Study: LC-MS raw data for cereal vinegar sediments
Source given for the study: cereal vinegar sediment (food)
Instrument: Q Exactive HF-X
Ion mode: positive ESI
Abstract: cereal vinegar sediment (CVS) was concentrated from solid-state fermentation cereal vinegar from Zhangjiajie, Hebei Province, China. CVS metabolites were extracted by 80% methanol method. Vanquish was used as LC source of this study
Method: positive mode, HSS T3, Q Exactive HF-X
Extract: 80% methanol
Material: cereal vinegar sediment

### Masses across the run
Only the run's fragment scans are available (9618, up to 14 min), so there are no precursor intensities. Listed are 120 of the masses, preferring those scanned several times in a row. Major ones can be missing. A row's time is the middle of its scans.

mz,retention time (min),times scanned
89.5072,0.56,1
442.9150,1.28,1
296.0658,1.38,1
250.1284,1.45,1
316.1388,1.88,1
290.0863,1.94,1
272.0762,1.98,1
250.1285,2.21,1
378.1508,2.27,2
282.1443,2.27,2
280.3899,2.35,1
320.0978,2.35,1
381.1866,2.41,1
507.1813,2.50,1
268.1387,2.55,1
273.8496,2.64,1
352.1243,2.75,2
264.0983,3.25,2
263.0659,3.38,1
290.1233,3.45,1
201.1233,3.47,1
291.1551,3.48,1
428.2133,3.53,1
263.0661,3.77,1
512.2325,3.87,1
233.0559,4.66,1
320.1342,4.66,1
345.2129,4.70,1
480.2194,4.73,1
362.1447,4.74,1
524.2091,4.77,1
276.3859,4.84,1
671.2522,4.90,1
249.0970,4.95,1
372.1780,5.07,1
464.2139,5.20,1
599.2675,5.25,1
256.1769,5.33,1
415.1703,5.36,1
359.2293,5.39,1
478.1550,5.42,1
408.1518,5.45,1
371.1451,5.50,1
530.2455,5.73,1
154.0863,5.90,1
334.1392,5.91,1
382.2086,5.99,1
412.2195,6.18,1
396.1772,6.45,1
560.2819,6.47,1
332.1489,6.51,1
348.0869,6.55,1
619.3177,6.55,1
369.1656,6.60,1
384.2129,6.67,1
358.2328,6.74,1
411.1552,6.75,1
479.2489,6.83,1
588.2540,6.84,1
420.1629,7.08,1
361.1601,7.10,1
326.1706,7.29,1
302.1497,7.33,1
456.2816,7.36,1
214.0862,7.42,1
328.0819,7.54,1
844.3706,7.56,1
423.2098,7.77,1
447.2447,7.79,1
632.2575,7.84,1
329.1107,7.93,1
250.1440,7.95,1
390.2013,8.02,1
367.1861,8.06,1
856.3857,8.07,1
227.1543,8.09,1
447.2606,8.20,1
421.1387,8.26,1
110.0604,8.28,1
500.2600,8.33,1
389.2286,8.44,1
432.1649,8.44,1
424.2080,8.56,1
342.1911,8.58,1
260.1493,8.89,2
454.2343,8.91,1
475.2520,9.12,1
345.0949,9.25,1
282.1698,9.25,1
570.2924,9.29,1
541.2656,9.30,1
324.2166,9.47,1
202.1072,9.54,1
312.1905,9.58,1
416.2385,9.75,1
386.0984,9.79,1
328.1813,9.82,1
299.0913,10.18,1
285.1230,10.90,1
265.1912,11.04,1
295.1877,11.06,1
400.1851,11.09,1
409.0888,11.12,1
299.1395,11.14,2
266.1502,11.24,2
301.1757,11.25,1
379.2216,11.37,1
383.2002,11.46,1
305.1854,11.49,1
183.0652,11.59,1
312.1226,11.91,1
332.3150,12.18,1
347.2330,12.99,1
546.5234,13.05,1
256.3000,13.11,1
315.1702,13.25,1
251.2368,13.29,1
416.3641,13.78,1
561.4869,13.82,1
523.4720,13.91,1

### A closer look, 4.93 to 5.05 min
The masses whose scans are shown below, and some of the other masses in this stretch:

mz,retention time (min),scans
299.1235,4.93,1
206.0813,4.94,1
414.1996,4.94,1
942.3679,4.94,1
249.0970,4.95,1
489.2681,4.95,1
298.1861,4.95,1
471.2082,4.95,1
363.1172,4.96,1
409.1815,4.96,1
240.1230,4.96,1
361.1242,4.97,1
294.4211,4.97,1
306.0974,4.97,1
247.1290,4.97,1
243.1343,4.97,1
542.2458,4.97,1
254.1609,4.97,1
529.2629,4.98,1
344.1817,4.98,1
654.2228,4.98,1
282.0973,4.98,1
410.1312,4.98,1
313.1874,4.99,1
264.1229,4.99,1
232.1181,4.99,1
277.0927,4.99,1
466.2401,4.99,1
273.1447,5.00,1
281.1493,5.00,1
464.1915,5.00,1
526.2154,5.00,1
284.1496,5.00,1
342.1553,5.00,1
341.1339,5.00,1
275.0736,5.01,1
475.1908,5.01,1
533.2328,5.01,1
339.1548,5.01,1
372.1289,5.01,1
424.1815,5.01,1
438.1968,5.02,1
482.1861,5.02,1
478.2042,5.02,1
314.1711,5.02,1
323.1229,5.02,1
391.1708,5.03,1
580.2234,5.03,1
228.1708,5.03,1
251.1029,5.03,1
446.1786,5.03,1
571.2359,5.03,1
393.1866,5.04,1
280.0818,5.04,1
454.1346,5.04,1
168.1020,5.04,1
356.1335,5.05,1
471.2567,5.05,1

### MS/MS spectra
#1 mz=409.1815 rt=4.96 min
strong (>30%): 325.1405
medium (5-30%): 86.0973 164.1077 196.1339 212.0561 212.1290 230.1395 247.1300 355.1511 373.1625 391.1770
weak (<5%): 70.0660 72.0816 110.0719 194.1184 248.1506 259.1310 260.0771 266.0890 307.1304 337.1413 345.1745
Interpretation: C16H29N2O10+; most likely C16H28N2O10 as [M+H]+. No structure assigned. Confidence 0.97. Class: Carboxylic acids and derivatives.
Peak assignments:
86.0973 = C5H12N+
164.1077 = C10H14NO+
194.1184 = C11H16NO2+
196.1339 = C11H18NO2+
212.0561 = C9H10NO5+
212.1290 = C11H18NO3+ loss of C5H11NO7
230.1395 = C11H20NO4+ loss of C5H9NO6
247.1300 = C10H19N2O5+ loss of C6H10O5
248.1506 = C11H22NO5+ loss of C5H7NO5
325.1405 = C15H21N2O6+
337.1413 = C16H21N2O6+
355.1511 = C16H23N2O7+ loss of 3 H2O
373.1625 = C16H25N2O8+ loss of 2 H2O
Ranked candidates for C16H28N2O10 [M+H]+:
0.24 N-(1-deoxyfructos-1-yl)-isoleucyl-aspartate, CCC(C)C(NCC1(O)OCC(O)C(O)C1O)C(=O)NC(CC(=O)O)C(=O)O
0.04 CC(C)CC(NCC(=O)C(O)C(O)C(O)CO)C(=O)NC(CC(=O)O)C(=O)O (in silico)
0.72 none of these

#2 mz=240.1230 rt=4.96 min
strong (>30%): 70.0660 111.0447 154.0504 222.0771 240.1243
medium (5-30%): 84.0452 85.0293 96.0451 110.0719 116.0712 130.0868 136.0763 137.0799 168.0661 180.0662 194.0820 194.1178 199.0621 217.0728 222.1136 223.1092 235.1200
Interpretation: C12H18NO4+; most likely C12H17NO4 as [M+H]+. No structure assigned. Confidence 0.96.
Peak assignments:
70.0660 = C4H8N+ loss of C8H10O4
84.0452 = C4H6NO+ loss of C8H12O3
85.0293 = C4H5O2+ loss of C8H13NO2
96.0451 = C5H6NO+ loss of C7H12O3
111.0447 = C6H7O2+ loss of C6H11NO2
116.0712 = C5H10NO2+ loss of C7H8O2
130.0868 = C6H12NO2+ loss of C6H6O2
136.0763 = C8H10NO+ loss of C4H8O3
154.0504 = C7H8NO3+ loss of C5H10O
168.0661 = C8H10NO3+ loss of C4H8O
180.0662 = C9H10NO3+ loss of C3H8O
194.0820 = C10H12NO3+ loss of C2H6O
194.1178 = C11H16NO2+ loss of CH2O2
222.1136 = C12H16NO3+ loss of H2O
240.1243 = C12H18NO4+ (precursor)

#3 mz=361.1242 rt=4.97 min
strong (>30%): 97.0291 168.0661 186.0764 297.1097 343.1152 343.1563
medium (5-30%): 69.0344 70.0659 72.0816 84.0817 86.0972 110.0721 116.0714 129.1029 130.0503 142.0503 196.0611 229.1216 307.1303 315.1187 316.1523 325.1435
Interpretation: Ion formula C14H21N2O9+; adduct and structure open. Confidence 0.97.
Peak assignments:
69.0344 = C4H5O+
70.0659 = C4H8N+
72.0816 = C4H10N+
84.0817 = C5H10N+
86.0972 = C5H12N+
97.0291 = C5H5O2+
116.0714 = C5H10NO2+
129.1029 = C6H13N2O+
130.0503 = C5H8NO3+
142.0503 = C6H8NO3+
168.0661 = C8H10NO3+ loss of C6H11NO6
186.0764 = C8H12NO4+ loss of C6H9NO5
196.0611 = C9H10NO4+ loss of C5H11NO5
297.1097 = C13H17N2O6+ loss of CH2O2 + H2O
343.1152 = C14H19N2O8+ loss of H2O

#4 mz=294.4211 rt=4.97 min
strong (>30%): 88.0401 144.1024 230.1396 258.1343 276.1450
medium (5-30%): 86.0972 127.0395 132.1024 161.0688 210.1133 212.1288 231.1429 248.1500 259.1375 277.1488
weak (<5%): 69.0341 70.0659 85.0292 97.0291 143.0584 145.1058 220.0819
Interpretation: By mass alone: 88.0401 C3H6NO2+, 86.0972 C5H12N+.

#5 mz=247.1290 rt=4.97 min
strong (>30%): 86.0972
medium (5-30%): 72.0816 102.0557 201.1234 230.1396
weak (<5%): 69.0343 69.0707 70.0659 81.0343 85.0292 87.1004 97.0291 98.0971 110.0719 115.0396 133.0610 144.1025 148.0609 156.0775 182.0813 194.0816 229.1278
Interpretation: Ion formula C10H19N2O5+; adduct and structure open. Confidence 1.00. Class: Carboxylic acids and derivatives.
Peak assignments:
72.0816 = C4H10N+ loss of C6H9NO5
86.0972 = C5H12N+ loss of C5H7NO5
102.0557 = C4H8NO2+ loss of C6H11NO3
201.1234 = C9H17N2O3+ loss of CH2O2

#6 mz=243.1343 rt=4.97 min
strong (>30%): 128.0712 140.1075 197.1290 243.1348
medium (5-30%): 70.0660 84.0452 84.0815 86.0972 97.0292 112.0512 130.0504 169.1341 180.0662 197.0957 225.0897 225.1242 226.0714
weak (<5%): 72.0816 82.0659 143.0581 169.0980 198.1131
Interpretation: C11H19N2O4+; most likely C11H18N2O4 as [M+H]+. No structure assigned. Confidence 0.86.
Peak assignments:
70.0660 = C4H8N+ loss of C7H11NO4
72.0816 = C4H10N+ loss of C7H9NO4
82.0659 = C5H8N+ loss of C6H11NO4
84.0452 = C4H6NO+ loss of C7H13NO3
84.0815 = C5H10N+ loss of C6H9NO4
86.0972 = C5H12N+ loss of C6H7NO4
97.0292 = C5H5O2+ loss of C6H14N2O2
128.0712 = C6H10NO2+ loss of C5H9NO2
130.0504 = C5H8NO3+ loss of C6H11NO
140.1075 = C8H14NO+ loss of C3H5NO3
169.0980 = C8H13N2O2+ loss of C3H6O2
169.1341 = C9H17N2O+ loss of C2H2O3
180.0662 = C9H10NO3+
197.1290 = C10H17N2O2+ loss of CH2O2
225.1242 = C11H17N2O3+ loss of H2O
243.1348 = C11H19N2O4+ (precursor)

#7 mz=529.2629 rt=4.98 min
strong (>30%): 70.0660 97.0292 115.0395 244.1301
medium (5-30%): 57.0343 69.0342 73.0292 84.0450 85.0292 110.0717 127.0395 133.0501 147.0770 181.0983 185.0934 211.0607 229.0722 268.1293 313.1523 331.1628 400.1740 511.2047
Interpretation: Ion formula probably C22H37N6O9+. The call may need more than this one scan. Confidence 0.52.
Peak assignments:
57.0343 = C3H5O+
69.0342 = C4H5O+
70.0660 = C4H8N+
73.0292 = C3H5O2+
84.0450 = C4H6NO+
85.0292 = C4H5O2+
97.0292 = C5H5O2+
110.0717 = C5H8N3+
115.0395 = C5H7O3+
127.0395 = C6H7O3+
133.0501 = C5H9O4+
147.0770 = C5H11N2O3+
181.0983 = C9H13N2O2+
185.0934 = C8H13N2O3+
211.0607 = C10H11O5+
244.1301 = C10H18N3O4+
268.1293 = C10H16N6O3+•
313.1523 = C13H21N4O5+
331.1628 = C13H23N4O6+ loss of C9H14N2O3
400.1740 = C17H26N3O8+ loss of C5H11N3O

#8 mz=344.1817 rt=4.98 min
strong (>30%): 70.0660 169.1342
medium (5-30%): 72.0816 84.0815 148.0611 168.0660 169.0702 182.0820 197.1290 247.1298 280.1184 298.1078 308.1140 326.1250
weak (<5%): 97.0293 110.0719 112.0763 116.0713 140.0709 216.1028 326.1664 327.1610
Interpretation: Tentatively Pro-Val-Glu, CC(C)C(NC(=O)C1CCCN1)C(=O)NC(CCC(=O)O)C(=O)O or a related isomer (C15H25N3O6, [M+H]+). Confidence 0.51.
Peak assignments:
70.0660 = C4H8N+
72.0816 = C4H10N+
84.0815 = C5H10N+
97.0293 = C5H5O2+
110.0719 = C5H8N3+
112.0763 = C6H10NO+
140.0709 = C7H10NO2+
148.0611 = C5H10NO4+ loss of C10H16N2O2
168.0660 = C8H10NO3+ loss of C7H16N2O3
169.1342 = C9H17N2O+ loss of C6H9NO5
182.0820 = C9H12NO3+ loss of C6H14N2O3
197.1290 = C10H17N2O2+ loss of C5H9NO4
216.1028 = C13H14NO2+
247.1298 = C10H19N2O5+ loss of C5H7NO
280.1184 = C14H18NO5+

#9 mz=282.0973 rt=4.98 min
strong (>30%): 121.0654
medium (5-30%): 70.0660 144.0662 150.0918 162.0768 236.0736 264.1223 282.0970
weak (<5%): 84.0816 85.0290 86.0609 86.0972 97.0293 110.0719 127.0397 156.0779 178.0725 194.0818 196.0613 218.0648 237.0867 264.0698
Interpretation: Ion formula C13H16NO6+; adduct and structure open. Confidence 0.98.
Peak assignments:
70.0660 = C4H8N+
121.0654 = C8H9O+ loss of C5H7NO5
144.0662 = C6H10NO3+ loss of C7H6O3
150.0918 = C9H12NO+ loss of C4H4O5
162.0768 = C6H12NO4+ loss of C7H4O2
282.0970 = C13H16NO6+ (precursor)

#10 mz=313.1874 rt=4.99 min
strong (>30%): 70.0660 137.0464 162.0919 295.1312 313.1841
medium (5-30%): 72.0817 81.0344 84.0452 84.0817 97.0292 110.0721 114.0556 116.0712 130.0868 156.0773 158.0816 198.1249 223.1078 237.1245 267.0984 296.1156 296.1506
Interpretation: By mass alone: 158.0816 C7H12NO3+, 156.0773 C6H10N3O2+, 137.0464 C5H5N4O+, 130.0868 C6H12NO2+, 116.0712 C5H10NO2+, 114.0556 C5H8NO2+, 110.0721 C5H8N3+, 97.0292 C5H5O2+, 84.0817 C5H10N+, 84.0452 C4H6NO+, 81.0344 C5H5O+, 72.0817 C4H10N+, 70.0660 C4H8N+.

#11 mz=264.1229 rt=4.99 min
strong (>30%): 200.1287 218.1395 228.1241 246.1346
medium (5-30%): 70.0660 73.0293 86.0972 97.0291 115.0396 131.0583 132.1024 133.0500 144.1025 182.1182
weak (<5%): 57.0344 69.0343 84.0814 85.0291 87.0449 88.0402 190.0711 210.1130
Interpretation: Ion formula probably C14H18NO4+. Another ion of the same compound would help confirm this.

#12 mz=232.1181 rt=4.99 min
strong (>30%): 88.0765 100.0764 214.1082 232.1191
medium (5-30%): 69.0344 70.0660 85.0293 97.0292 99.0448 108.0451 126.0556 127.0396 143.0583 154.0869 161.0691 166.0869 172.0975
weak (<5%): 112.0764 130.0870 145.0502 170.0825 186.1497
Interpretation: Ion formula C10H18NO5+; adduct and structure open. Confidence 1.00.
Peak assignments:
69.0344 = C4H5O+ loss of C6H13NO4
70.0660 = C4H8N+ loss of C6H10O5
85.0293 = C4H5O2+ loss of C6H13NO3
88.0765 = C4H10NO+ loss of C6H8O4
97.0292 = C5H5O2+ loss of C5H13NO3
99.0448 = C5H7O2+ loss of C5H11NO3
100.0764 = C5H10NO+ loss of C5H8O4
108.0451 = C6H6NO+
126.0556 = C6H8NO2+ loss of C4H10O3
127.0396 = C6H7O3+ loss of C4H11NO2
154.0869 = C8H12NO2+ loss of C2H6O3
166.0869 = C9H12NO2+
172.0975 = C8H14NO3+ loss of C2H4O2
214.1082 = C10H16NO4+ loss of H2O
232.1191 = C10H18NO5+ (precursor)

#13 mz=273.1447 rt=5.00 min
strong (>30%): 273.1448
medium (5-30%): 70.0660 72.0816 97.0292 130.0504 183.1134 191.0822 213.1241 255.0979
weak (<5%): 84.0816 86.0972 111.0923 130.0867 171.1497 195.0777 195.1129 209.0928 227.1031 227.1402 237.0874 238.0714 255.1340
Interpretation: Ion formula C12H21N2O5+; adduct and structure open. Confidence 0.99.
Peak assignments:
70.0660 = C4H8N+
72.0816 = C4H10N+
84.0816 = C5H10N+ loss of C7H11NO5
86.0972 = C5H12N+ loss of C7H9NO5
97.0292 = C5H5O2+ loss of C7H16N2O3
111.0923 = C6H11N2+ loss of C6H10O5
130.0504 = C5H8NO3+ loss of C7H13NO2
130.0867 = C6H12NO2+ loss of C6H9NO3
171.1497 = C9H19N2O+ loss of C3H2O4
183.1134 = C9H15N2O2+ loss of C3H6O3
191.0822 = C10H11N2O2+
195.0777 = C9H11N2O3+
195.1129 = C10H15N2O2+ loss of C2H6O3
209.0928 = C10H13N2O3+
213.1241 = C10H17N2O3+ loss of C2H4O2
227.1031 = C10H15N2O4+ loss of C2H6O
227.1402 = C11H19N2O3+ loss of CH2O2
273.1448 = C12H21N2O5+ (precursor)

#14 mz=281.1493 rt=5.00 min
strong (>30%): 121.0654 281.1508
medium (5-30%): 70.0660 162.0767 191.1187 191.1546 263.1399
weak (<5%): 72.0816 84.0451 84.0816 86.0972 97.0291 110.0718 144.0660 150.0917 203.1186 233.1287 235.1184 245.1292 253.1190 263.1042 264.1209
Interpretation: Ion formula probably C14H21N2O4+. Another ion of the same compound would help confirm this. Confidence 0.79.
Peak assignments:
70.0660 = C4H8N+
72.0816 = C4H10N+
84.0451 = C4H6NO+ loss of C10H15NO3
84.0816 = C5H10N+ loss of C9H11NO4
86.0972 = C5H12N+ loss of C9H9NO4
97.0291 = C5H5O2+ loss of C9H16N2O2
121.0654 = C8H9O+ loss of C6H12N2O3
144.0660 = C6H10NO3+ loss of C8H11NO
150.0917 = C9H12NO+ loss of C5H9NO3
162.0767 = C6H12NO4+ loss of C8H9N
191.1187 = C11H15N2O+ loss of C3H6O3
191.1546 = C12H19N2+ loss of C2H2O4
203.1186 = C12H15N2O+ loss of C2H6O3
233.1287 = C13H17N2O2+ loss of CH4O2
245.1292 = C14H17N2O2+ loss of 2 H2O
253.1190 = C12H17N2O4+ loss of C2H4
263.1399 = C14H19N2O3+ loss of H2O
281.1508 = C14H21N2O4+ (precursor)

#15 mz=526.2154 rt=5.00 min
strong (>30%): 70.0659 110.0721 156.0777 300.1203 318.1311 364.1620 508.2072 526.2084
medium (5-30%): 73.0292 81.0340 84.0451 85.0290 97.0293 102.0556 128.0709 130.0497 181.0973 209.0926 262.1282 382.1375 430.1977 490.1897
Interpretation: Precursor loses H2O to 508.2072. By mass alone: 156.0777 C6H10N3O2+, 128.0709 C6H10NO2+, 110.0721 C5H8N3+, 102.0556 C4H8NO2+, 97.0293 C5H5O2+, 85.0290 C4H5O2+, 84.0451 C4H6NO+, 81.0340 C5H5O+, 73.0292 C3H5O2+, 70.0659 C4H8N+. Ranked ion formulas (unconfirmed): C22H32N5O10+ 0.09.

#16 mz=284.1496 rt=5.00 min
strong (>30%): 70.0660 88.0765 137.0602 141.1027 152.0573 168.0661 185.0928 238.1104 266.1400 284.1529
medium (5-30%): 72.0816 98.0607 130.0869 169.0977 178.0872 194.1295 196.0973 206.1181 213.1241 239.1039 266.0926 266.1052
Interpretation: C14H22NO5+; most likely C14H21NO5 as [M+H]+. No structure assigned. A better scan would help confirm this. Confidence 0.82.
Peak assignments:
70.0660 = C4H8N+
72.0816 = C4H10N+
88.0765 = C4H10NO+ loss of C10H12O4
98.0607 = C5H8NO+ loss of C9H14O4
130.0869 = C6H12NO2+ loss of C8H10O3
137.0602 = C8H9O2+ loss of C6H13NO3
168.0661 = C8H10NO3+ loss of C6H12O2
178.0872 = C10H12NO2+ loss of C4H10O3
196.0973 = C10H14NO3+ loss of C4H8O2
206.1181 = C12H16NO2+ loss of C2H6O3
266.1400 = C14H20NO4+ loss of H2O
284.1529 = C14H22NO5+ (precursor)

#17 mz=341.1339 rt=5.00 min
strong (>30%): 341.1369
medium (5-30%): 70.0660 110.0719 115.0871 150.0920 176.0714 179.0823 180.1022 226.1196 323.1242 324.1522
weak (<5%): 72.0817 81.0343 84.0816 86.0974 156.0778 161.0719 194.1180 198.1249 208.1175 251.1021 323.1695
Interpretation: Ion formula probably C15H21N2O7+. The call may need more than this one scan. Confidence 0.77.
Peak assignments:
70.0660 = C4H8N+
72.0817 = C4H10N+
81.0343 = C5H5O+
84.0816 = C5H10N+
86.0974 = C5H12N+
115.0871 = C5H11N2O+
150.0920 = C9H12NO+ loss of C6H9NO6
161.0719 = C9H9N2O+ loss of C6H12O6
176.0714 = C10H10NO2+ loss of C5H11NO5
179.0823 = C9H11N2O2+ loss of C6H10O5
180.1022 = C10H14NO2+ loss of C5H7NO5
194.1180 = C11H16NO2+ loss of C4H5NO5
323.1242 = C15H19N2O6+ loss of H2O
341.1369 = C15H21N2O7+ (precursor)

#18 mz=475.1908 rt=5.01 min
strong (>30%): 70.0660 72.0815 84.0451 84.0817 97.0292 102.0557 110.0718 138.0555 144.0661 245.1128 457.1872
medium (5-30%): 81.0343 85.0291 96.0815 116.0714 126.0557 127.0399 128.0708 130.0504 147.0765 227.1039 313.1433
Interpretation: By mass alone: 147.0765 C5H11N2O3+, 144.0661 C6H10NO3+, 138.0555 C7H8NO2+, 130.0504 C5H8NO3+, 128.0708 C6H10NO2+, 127.0399 C6H7O3+, 126.0557 C6H8NO2+, 116.0714 C5H10NO2+, 110.0718 C5H8N3+, 102.0557 C4H8NO2+, 97.0292 C5H5O2+, 96.0815 C6H10N+, 85.0291 C4H5O2+, 84.0817 C5H10N+, 84.0451 C4H6NO+, 81.0343 C5H5O+, 72.0815 C4H10N+, 70.0660 C4H8N+.

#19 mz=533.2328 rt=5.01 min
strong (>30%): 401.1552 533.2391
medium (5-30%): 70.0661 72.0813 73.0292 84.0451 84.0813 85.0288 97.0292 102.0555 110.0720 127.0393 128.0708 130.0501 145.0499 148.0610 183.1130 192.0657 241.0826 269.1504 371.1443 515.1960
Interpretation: By mass alone: 130.0501 C5H8NO3+, 128.0708 C6H10NO2+, 127.0393 C6H7O3+, 110.0720 C5H8N3+, 102.0555 C4H8NO2+, 97.0292 C5H5O2+, 85.0288 C4H5O2+, 84.0813 C5H10N+, 84.0451 C4H6NO+, 73.0292 C3H5O2+, 72.0813 C4H10N+, 70.0661 C4H8N+. Ranked ion formulas (unconfirmed): C23H37N2O12+ 0.11.

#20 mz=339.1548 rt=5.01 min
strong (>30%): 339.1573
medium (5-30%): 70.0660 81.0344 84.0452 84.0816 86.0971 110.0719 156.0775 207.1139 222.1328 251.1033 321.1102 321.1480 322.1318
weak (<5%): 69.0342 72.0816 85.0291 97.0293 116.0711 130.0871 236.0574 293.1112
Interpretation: Ion formula probably C16H23N2O6+. The call may need more than this one scan. Confidence 0.64.
Peak assignments:
69.0342 = C4H5O+
70.0660 = C4H8N+
72.0816 = C4H10N+
81.0344 = C5H5O+
84.0452 = C4H6NO+
84.0816 = C5H10N+
85.0291 = C4H5O2+
86.0971 = C5H12N+
97.0293 = C5H5O2+
116.0711 = C5H10NO2+
130.0871 = C6H12NO2+
207.1139 = C11H15N2O2+ loss of C5H8O4
236.0574 = C11H10NO5+ loss of C5H13NO
251.1033 = C12H15N2O4+ loss of C4H8O2
339.1573 = C16H23N2O6+ (precursor)

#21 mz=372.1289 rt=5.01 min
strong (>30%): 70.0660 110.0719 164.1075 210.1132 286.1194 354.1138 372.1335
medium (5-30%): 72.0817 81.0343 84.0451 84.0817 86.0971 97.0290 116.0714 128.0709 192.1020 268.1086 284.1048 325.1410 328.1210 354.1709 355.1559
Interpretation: By mass alone: 164.1075 C10H14NO+, 128.0709 C6H10NO2+, 116.0714 C5H10NO2+, 110.0719 C5H8N3+, 97.0290 C5H5O2+, 86.0971 C5H12N+, 84.0817 C5H10N+, 84.0451 C4H6NO+, 81.0343 C5H5O+, 72.0817 C4H10N+, 70.0660 C4H8N+.

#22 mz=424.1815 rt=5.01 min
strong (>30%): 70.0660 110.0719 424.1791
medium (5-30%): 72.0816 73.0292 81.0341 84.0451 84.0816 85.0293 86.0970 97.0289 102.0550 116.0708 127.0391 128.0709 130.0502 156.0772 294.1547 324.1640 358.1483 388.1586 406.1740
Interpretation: Precursor loses H2O to 406.1740. By mass alone: 156.0772 C6H10N3O2+, 130.0502 C5H8NO3+, 128.0709 C6H10NO2+, 116.0708 C5H10NO2+, 110.0719 C5H8N3+, 102.0550 C4H8NO2+, 97.0289 C5H5O2+, 86.0970 C5H12N+, 85.0293 C4H5O2+, 84.0816 C5H10N+, 84.0451 C4H6NO+, 81.0341 C5H5O+, 73.0292 C3H5O2+, 72.0816 C4H10N+, 70.0660 C4H8N+.

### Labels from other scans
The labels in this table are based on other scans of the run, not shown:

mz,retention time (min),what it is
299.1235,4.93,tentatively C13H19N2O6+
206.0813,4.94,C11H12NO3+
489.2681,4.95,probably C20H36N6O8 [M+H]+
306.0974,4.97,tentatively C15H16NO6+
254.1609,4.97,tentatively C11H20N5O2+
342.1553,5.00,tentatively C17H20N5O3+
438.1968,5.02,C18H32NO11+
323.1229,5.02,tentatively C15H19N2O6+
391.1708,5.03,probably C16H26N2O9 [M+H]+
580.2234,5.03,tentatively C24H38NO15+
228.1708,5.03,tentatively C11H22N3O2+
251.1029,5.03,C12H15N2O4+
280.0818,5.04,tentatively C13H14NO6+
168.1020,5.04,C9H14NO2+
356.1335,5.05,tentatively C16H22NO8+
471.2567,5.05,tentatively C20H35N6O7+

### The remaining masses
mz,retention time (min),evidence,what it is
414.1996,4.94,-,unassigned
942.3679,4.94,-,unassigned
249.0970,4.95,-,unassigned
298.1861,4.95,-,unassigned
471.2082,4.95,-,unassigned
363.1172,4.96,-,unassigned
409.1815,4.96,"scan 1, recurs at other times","probably C16H28N2O10 [M+H]+ (perhaps background, or a peak's tail)"
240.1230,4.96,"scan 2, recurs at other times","probably C12H17NO4 [M+H]+ (perhaps background, or a peak's tail)"
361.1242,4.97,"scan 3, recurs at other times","C14H21N2O9+ (perhaps background, or a peak's tail)"
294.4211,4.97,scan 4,unassigned
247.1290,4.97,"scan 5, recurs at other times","C10H19N2O5+ (perhaps background, or a peak's tail)"
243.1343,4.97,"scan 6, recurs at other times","probably C11H18N2O4 [M+H]+ (perhaps background, or a peak's tail)"
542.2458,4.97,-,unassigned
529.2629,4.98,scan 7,tentatively C22H37N6O9+
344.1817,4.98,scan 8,"tentatively Pro-Val-Glu or an isomer, C15H25N3O6 [M+H]+"
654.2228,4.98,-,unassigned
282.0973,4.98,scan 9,C13H16NO6+
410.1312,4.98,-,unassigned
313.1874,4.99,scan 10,unassigned
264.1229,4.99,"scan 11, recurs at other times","tentatively C14H18NO4+ (perhaps background, or a peak's tail)"
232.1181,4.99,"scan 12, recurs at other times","C10H18NO5+ (perhaps background, or a peak's tail)"
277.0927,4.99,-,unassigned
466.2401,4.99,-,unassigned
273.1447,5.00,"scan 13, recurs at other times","C12H21N2O5+ (perhaps background, or a peak's tail)"
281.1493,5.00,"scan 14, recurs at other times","tentatively C14H21N2O4+ (perhaps background, or a peak's tail)"
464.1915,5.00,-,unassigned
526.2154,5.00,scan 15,unassigned
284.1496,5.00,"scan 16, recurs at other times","probably C14H21NO5 [M+H]+ (perhaps background, or a peak's tail)"
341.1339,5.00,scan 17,tentatively C15H21N2O7+
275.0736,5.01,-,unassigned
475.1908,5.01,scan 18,unassigned
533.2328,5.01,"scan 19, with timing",probably [M+2Na-H]+ of the molecule that gives 489.2681 (C20H36N6O8)
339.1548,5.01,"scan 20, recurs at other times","tentatively C16H23N2O6+ (perhaps background, or a peak's tail)"
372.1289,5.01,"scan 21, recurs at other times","unassigned (perhaps background, or a peak's tail)"
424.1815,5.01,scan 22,unassigned
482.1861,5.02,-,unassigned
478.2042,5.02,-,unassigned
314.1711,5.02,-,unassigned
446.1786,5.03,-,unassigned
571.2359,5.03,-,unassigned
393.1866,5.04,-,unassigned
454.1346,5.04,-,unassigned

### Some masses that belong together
- At 4.95 min, 2 masses probably come from one molecule, C20H36N6O8: 489.2681 [M+H]+ and 533.2328 [M+2Na-H]+.